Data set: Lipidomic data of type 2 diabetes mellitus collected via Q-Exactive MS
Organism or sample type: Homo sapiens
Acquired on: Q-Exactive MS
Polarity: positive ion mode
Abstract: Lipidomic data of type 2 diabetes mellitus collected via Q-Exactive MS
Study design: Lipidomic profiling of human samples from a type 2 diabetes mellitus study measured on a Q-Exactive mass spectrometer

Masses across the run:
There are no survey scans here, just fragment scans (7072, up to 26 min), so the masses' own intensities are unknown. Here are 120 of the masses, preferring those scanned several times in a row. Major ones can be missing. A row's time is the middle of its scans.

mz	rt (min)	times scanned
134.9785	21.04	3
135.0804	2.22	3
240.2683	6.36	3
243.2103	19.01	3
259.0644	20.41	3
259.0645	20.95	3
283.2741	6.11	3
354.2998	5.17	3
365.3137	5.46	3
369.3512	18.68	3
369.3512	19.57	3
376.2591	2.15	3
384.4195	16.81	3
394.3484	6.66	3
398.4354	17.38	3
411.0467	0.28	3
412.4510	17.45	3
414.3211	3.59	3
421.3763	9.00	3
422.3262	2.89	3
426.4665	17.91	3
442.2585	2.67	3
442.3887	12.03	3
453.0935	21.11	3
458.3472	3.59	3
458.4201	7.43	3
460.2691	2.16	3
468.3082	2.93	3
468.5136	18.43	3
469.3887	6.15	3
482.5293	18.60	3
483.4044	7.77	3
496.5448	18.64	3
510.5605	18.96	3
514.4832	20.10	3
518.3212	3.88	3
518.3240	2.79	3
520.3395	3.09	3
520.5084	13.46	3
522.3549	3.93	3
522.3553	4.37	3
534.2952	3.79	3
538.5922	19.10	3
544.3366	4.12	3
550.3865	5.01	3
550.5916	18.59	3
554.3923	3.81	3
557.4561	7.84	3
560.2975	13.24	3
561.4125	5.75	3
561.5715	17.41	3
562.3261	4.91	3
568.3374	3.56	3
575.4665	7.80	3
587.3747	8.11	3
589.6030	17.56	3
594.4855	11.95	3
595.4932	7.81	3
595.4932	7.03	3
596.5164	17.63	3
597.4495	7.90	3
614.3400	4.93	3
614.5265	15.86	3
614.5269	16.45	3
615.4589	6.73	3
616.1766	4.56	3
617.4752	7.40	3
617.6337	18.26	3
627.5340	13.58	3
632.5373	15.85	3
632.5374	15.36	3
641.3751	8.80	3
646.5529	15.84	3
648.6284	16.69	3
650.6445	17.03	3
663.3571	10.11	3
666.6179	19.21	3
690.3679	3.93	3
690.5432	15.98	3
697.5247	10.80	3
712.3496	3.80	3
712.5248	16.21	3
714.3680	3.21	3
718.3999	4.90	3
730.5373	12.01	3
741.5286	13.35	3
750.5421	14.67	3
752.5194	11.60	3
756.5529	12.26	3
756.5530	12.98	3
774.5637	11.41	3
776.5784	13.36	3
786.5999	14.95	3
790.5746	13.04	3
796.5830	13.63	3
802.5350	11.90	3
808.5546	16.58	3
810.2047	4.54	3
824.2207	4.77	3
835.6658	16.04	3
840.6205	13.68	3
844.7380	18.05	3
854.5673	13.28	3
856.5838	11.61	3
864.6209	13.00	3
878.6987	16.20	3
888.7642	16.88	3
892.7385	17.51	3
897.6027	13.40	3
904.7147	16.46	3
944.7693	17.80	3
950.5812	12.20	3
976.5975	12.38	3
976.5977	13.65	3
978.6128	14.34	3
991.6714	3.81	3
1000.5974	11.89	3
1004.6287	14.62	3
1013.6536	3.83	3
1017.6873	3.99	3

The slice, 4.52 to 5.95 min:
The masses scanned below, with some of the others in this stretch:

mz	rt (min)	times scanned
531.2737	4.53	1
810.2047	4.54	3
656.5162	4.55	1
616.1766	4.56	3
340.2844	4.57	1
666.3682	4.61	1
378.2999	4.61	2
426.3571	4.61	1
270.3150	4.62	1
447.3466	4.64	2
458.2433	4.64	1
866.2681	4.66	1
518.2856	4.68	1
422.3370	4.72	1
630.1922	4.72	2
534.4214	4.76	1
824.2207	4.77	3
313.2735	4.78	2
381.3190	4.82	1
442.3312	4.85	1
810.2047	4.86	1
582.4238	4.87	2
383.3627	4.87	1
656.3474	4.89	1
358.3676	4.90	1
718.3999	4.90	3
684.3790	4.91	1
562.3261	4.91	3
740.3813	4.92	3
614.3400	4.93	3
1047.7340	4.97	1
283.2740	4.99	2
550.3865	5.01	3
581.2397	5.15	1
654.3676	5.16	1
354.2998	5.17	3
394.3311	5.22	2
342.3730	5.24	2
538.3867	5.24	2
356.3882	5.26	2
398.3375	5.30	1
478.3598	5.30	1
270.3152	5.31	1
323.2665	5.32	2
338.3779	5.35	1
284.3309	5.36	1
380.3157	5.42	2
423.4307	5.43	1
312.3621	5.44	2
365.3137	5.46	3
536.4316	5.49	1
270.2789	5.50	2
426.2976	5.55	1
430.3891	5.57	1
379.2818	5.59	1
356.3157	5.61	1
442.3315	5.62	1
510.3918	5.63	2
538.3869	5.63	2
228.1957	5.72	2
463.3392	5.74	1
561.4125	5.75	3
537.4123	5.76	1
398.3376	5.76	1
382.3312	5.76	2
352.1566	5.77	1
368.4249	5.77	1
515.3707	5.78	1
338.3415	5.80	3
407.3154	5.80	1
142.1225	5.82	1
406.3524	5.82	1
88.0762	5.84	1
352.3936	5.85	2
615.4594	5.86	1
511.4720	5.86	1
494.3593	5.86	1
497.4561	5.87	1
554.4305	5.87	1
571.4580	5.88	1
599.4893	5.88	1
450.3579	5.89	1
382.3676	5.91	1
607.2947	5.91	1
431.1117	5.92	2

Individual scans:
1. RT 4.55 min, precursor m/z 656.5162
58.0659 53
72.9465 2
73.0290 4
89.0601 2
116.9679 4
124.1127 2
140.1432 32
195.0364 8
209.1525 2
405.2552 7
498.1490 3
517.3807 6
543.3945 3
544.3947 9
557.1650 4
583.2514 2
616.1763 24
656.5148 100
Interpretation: Low-mass fragments fit 140.1432 C9H18N+, 73.0290 C3H5O2+.

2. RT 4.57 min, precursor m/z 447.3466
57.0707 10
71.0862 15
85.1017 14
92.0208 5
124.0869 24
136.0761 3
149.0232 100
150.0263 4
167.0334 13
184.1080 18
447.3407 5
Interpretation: Assigned ions: 167.0334 C8H7O4+, 149.0232 C8H5O3+, 85.1017 C6H13+, 71.0862 C5H11+, 57.0707 C4H9+. Ion C28H47O4+, likely [M+H]+ of C28H46O4; structure open. Class: Benzene and substituted derivatives.
Candidates for C28H46O4 [M+H]+, with the chance of each: Didecyl phthalate, CCCCCCCCCCOC(=O)c1ccccc1C(=O)OCCCCCCCCCC 0.06; bis(2-propylheptyl) benzene-1,2-dicarboxylate, CCCCCC(CCC)COC(=O)c1ccccc1C(=O)OCC(CCC)CCCCC 0.05; not listed 0.89

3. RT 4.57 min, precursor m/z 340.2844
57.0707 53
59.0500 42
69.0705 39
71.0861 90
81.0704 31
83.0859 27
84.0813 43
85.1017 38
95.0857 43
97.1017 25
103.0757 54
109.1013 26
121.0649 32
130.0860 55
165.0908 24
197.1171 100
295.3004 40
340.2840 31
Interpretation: Assigned ions: 197.1171 C11H17O3+, 103.0757 C5H11O2+, 95.0857 C7H11+, 71.0861 C5H11+, 59.0500 C3H7O+, 57.0707 C4H9+. Composition C20H38NO3+; not identified further.

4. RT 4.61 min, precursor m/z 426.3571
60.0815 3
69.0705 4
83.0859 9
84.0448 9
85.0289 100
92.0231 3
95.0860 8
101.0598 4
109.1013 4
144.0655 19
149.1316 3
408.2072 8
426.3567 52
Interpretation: Level 3: CAR 18:1 | C25H47NO4 | [M+H]+.

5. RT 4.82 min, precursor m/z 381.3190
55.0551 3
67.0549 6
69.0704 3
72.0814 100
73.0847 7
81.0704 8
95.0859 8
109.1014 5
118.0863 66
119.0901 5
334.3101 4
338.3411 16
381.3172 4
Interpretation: Ion C23H42NO3+, likely [M+H]+ of C23H41NO3; structure open. The selected precursor is its M+1 isotope peak.

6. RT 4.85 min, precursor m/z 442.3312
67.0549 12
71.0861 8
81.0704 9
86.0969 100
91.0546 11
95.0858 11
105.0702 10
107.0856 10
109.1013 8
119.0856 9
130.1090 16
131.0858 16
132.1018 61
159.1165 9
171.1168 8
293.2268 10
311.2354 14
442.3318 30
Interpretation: Ion C28H44NO3+, likely [M+H]+ of C28H43NO3; structure open. Class: Carboxylic acids and derivatives.

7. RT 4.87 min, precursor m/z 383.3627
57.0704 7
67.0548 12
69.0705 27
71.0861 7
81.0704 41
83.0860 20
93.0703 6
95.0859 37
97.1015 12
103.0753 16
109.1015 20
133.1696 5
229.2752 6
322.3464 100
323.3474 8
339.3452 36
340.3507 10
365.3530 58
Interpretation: Best ion formula, uncertain: C23H47N2O2+.

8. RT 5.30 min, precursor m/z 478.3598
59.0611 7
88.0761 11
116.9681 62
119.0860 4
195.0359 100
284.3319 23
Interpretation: Low-mass fragments fit 88.0761 C4H10NO+, 59.0611 C2H7N2+.

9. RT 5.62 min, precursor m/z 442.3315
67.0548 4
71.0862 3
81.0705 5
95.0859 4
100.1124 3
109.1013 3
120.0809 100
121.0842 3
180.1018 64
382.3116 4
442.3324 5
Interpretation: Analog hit: FA 19:1 amide of phenylalanine | [M+H]+ | delta -2.0157 | -H2. So [M+H]+ of C28H43NO3. Likely change: two fewer hydrogens (one more ring or double bond).

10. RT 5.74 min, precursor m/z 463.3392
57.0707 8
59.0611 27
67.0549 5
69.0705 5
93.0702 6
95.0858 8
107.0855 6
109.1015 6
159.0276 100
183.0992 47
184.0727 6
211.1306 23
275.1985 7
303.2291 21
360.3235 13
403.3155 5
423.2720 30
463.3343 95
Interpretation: Low-mass fragments fit 109.1015 C8H13+, 107.0855 C8H11+, 95.0858 C7H11+, 93.0702 C7H9+, 67.0549 C5H7+.

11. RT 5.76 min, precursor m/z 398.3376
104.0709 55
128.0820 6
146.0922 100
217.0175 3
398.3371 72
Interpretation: Low-mass fragments fit 128.0820 C5H10N3O+, 104.0709 C4H10NO2+.

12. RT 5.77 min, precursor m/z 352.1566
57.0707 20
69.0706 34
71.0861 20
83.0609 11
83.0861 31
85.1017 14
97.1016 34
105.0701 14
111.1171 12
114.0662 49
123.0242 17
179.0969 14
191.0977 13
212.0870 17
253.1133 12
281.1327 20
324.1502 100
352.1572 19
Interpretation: Low-mass fragments fit 114.0662 C4H8N3O+, 97.1016 C7H13+, 83.0861 C6H11+, 71.0861 C5H11+, 69.0706 C5H9+.

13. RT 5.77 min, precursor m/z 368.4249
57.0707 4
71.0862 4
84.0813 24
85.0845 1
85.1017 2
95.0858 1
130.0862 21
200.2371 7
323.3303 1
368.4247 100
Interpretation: Ion C25H54N+, likely [M+H]+ of C25H53N; structure open.

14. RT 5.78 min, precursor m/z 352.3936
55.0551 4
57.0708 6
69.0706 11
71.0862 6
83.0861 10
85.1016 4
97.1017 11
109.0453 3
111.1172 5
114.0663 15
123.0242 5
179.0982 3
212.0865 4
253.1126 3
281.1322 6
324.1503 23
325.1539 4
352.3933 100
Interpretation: Fragments: 97.1017 C7H13+, 83.0861 C6H11+, 71.0862 C5H11+, 69.0706 C5H9+. Best ion formula, uncertain: C24H50N+.

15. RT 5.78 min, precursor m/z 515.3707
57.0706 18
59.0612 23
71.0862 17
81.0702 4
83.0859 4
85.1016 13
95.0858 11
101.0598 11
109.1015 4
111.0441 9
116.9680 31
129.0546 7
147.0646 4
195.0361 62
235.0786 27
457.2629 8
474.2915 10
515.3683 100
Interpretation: Low-mass fragments fit 111.0441 C6H7O2+, 101.0598 C5H9O2+, 95.0858 C7H11+, 85.1016 C6H13+, 71.0862 C5H11+.

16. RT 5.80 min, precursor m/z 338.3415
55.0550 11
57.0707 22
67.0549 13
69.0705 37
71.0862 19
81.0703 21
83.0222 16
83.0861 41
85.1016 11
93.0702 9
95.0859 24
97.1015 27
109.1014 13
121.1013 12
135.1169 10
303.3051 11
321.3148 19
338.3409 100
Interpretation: Fragments: 97.1015 C7H13+, 83.0861 C6H11+, 69.0705 C5H9+. Ion C22H44NO+, likely [M+H]+ of C22H43NO; structure open. Class: Fatty Acyls.

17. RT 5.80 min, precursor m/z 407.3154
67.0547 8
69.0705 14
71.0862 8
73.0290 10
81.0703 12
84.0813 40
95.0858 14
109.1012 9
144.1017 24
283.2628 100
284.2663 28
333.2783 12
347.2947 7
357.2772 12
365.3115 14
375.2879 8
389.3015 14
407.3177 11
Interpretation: Low-mass fragments fit 95.0858 C7H11+, 84.0813 C5H10N+, 81.0703 C6H9+, 73.0290 C3H5O2+, 69.0705 C5H9+.

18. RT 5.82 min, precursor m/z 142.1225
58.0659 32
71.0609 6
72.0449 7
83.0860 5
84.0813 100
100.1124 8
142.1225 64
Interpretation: Assigned product ions: 100.1124 C6H14N+, 84.0813 C5H10N+, 58.0659 C3H8N+. Ion C8H16NO+, likely [M+H]+ of C8H15NO; structure open.

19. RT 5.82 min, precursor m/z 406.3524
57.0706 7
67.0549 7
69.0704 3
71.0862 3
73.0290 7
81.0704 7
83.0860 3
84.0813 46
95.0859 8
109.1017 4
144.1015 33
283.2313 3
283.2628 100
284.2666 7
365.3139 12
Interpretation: Fragment formulas: 95.0859 C7H11+, 73.0290 C3H5O2+, 67.0549 C5H7+, 57.0706 C4H9+. Composition C22H48NO5+; not identified further.

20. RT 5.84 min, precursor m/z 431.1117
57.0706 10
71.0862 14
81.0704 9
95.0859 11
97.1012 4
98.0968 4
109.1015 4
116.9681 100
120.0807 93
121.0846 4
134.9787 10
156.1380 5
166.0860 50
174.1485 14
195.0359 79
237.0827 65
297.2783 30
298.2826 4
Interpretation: Low-mass fragments fit 120.0807 C8H10N+, 95.0859 C7H11+, 81.0704 C6H9+, 71.0862 C5H11+.

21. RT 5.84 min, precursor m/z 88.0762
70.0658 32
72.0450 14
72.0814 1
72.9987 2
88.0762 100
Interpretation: Ion C4H10NO+, likely [M+H]+ of C4H9NO; structure open.

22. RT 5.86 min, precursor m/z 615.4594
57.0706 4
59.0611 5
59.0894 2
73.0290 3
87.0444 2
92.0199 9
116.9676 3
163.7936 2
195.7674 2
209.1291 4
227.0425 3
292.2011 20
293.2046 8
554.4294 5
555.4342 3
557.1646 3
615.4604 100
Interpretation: Best ion formula, uncertain: C36H64NaO6+. This scan alone may not settle the call.

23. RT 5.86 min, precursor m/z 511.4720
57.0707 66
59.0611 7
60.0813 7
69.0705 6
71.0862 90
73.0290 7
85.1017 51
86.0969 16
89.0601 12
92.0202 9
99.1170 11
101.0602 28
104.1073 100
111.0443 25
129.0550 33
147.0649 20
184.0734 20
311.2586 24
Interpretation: Low-mass fragments fit 129.0550 C6H9O3+, 104.1073 C5H14NO+, 101.0602 C5H9O2+, 85.1017 C6H13+, 71.0862 C5H11+.

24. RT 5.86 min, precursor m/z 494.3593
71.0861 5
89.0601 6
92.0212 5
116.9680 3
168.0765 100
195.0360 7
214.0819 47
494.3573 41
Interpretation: Low-mass fragments fit 89.0601 C4H9O2+, 71.0861 C5H11+.

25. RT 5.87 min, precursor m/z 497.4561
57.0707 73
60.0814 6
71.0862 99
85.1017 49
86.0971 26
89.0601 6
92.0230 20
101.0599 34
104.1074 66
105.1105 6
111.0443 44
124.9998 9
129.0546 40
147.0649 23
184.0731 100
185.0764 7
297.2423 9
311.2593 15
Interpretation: Low-mass fragments fit 129.0546 C6H9O3+, 111.0443 C6H7O2+, 104.1074 C5H14NO+, 85.1017 C6H13+, 71.0862 C5H11+.

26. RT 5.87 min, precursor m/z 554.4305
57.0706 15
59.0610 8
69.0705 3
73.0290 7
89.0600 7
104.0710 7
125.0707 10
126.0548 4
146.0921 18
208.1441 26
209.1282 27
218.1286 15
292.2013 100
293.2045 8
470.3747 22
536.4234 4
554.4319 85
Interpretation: Low-mass fragments fit 104.0710 C4H10NO2+, 89.0600 C4H9O2+, 73.0290 C3H5O2+, 59.0610 C2H7N2+.

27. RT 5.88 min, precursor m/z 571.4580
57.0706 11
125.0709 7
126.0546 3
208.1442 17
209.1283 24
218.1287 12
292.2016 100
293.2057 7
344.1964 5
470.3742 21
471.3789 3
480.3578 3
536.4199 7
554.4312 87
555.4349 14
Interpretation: Fragment formulas: 554.4312 C34H56N3O3+, 209.1283 C11H17N2O2+. Best ion formula, uncertain: C34H59N4O3+.

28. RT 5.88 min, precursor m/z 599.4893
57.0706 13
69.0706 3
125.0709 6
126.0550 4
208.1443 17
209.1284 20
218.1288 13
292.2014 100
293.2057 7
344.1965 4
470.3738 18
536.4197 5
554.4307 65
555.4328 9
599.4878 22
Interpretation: Low-mass fragments fit 125.0709 C6H9N2O+, 57.0706 C4H9+.

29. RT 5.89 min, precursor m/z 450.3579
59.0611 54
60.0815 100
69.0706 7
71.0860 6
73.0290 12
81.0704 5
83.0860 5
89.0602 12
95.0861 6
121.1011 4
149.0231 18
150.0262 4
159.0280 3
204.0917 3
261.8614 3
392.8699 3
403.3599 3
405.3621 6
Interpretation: Low-mass fragments fit 95.0861 C7H11+, 89.0602 C4H9O2+, 73.0290 C3H5O2+, 71.0860 C5H11+, 69.0706 C5H9+.

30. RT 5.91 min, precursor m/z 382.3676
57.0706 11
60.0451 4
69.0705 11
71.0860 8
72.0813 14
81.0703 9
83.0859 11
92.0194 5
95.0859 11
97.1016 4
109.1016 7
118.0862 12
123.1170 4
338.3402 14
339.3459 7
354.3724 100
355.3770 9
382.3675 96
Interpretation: Composition C24H48NO2+; not identified further.

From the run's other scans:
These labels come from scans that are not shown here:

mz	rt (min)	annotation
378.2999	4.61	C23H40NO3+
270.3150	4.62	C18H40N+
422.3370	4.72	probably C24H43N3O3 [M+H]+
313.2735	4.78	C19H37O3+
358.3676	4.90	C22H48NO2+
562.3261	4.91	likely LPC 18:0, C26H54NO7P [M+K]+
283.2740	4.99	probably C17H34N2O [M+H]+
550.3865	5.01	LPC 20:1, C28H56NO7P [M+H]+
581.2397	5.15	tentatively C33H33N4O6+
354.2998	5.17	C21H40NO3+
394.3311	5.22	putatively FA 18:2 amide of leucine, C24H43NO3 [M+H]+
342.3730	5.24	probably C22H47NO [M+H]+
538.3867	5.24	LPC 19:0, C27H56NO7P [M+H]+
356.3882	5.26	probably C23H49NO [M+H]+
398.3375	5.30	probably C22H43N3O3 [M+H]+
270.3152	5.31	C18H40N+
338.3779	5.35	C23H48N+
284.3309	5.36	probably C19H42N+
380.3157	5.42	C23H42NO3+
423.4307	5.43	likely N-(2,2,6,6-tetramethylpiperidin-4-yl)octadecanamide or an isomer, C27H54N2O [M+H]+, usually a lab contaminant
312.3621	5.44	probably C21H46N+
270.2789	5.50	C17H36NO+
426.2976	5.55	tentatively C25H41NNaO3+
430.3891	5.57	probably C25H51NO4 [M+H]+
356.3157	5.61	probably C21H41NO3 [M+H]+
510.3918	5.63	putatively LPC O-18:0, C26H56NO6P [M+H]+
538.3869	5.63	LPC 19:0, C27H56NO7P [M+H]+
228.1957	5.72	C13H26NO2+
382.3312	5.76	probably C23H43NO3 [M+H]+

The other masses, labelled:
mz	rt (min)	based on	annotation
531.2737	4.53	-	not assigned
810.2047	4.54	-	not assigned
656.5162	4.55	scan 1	not assigned
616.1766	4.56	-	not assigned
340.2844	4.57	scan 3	C20H38NO3+
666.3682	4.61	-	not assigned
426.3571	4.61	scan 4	CAR 18:1, C25H47NO4 [M+H]+
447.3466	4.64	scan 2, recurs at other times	probably C28H46O4 [M+H]+ (perhaps background, or a peak's tail)
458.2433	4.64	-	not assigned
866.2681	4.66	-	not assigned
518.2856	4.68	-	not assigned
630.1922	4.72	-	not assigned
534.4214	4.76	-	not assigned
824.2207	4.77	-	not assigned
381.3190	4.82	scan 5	perhaps an isotope peak of C23H42NO3+
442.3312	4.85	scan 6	probably C28H43NO3 [M+H]+
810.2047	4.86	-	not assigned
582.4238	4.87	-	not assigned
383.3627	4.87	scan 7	tentatively C23H47N2O2+
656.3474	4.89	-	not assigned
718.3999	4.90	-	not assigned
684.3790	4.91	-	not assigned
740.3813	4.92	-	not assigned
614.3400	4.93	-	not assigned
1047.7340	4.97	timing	probably [2M+H]+ of the molecule that gives 562.3261 (likely LPC 18:0)
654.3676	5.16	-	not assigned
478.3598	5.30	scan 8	not assigned
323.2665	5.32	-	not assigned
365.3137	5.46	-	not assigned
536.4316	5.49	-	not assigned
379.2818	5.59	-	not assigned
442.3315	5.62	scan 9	probably C28H43NO3 [M+H]+
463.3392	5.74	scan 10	not assigned
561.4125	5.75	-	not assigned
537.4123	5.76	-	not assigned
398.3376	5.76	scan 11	not assigned
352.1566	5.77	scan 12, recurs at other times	not assigned (perhaps background, or a peak's tail)
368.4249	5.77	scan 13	probably C25H53N [M+H]+
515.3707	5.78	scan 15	not assigned
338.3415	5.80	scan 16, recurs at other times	probably C22H43NO [M+H]+ (perhaps background, or a peak's tail)
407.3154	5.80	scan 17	not assigned
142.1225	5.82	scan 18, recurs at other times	probably C8H15NO [M+H]+ (perhaps background, or a peak's tail)
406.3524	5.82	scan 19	probably C22H48NO5+
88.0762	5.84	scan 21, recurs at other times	probably C4H9NO [M+H]+ (perhaps background, or a peak's tail)
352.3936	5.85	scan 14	tentatively C24H50N+
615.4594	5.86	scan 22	tentatively C36H64NaO6+
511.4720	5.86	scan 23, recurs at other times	not assigned (perhaps background, or a peak's tail)
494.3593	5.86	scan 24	not assigned
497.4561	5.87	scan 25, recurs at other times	not assigned (perhaps background, or a peak's tail)
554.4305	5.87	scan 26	not assigned
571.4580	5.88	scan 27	tentatively C34H59N4O3+
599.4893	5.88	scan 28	not assigned
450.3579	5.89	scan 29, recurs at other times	not assigned (perhaps background, or a peak's tail)
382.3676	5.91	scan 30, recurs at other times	probably C24H48NO2+ (perhaps background, or a peak's tail)
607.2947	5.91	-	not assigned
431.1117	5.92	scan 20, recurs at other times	not assigned (perhaps background, or a peak's tail)

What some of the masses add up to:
- At 4.91 min, 2 masses probably come from one molecule, likely LPC 18:0 (C26H54NO7P): 562.3261 [M+K]+ and 1047.7340 [2M+H]+.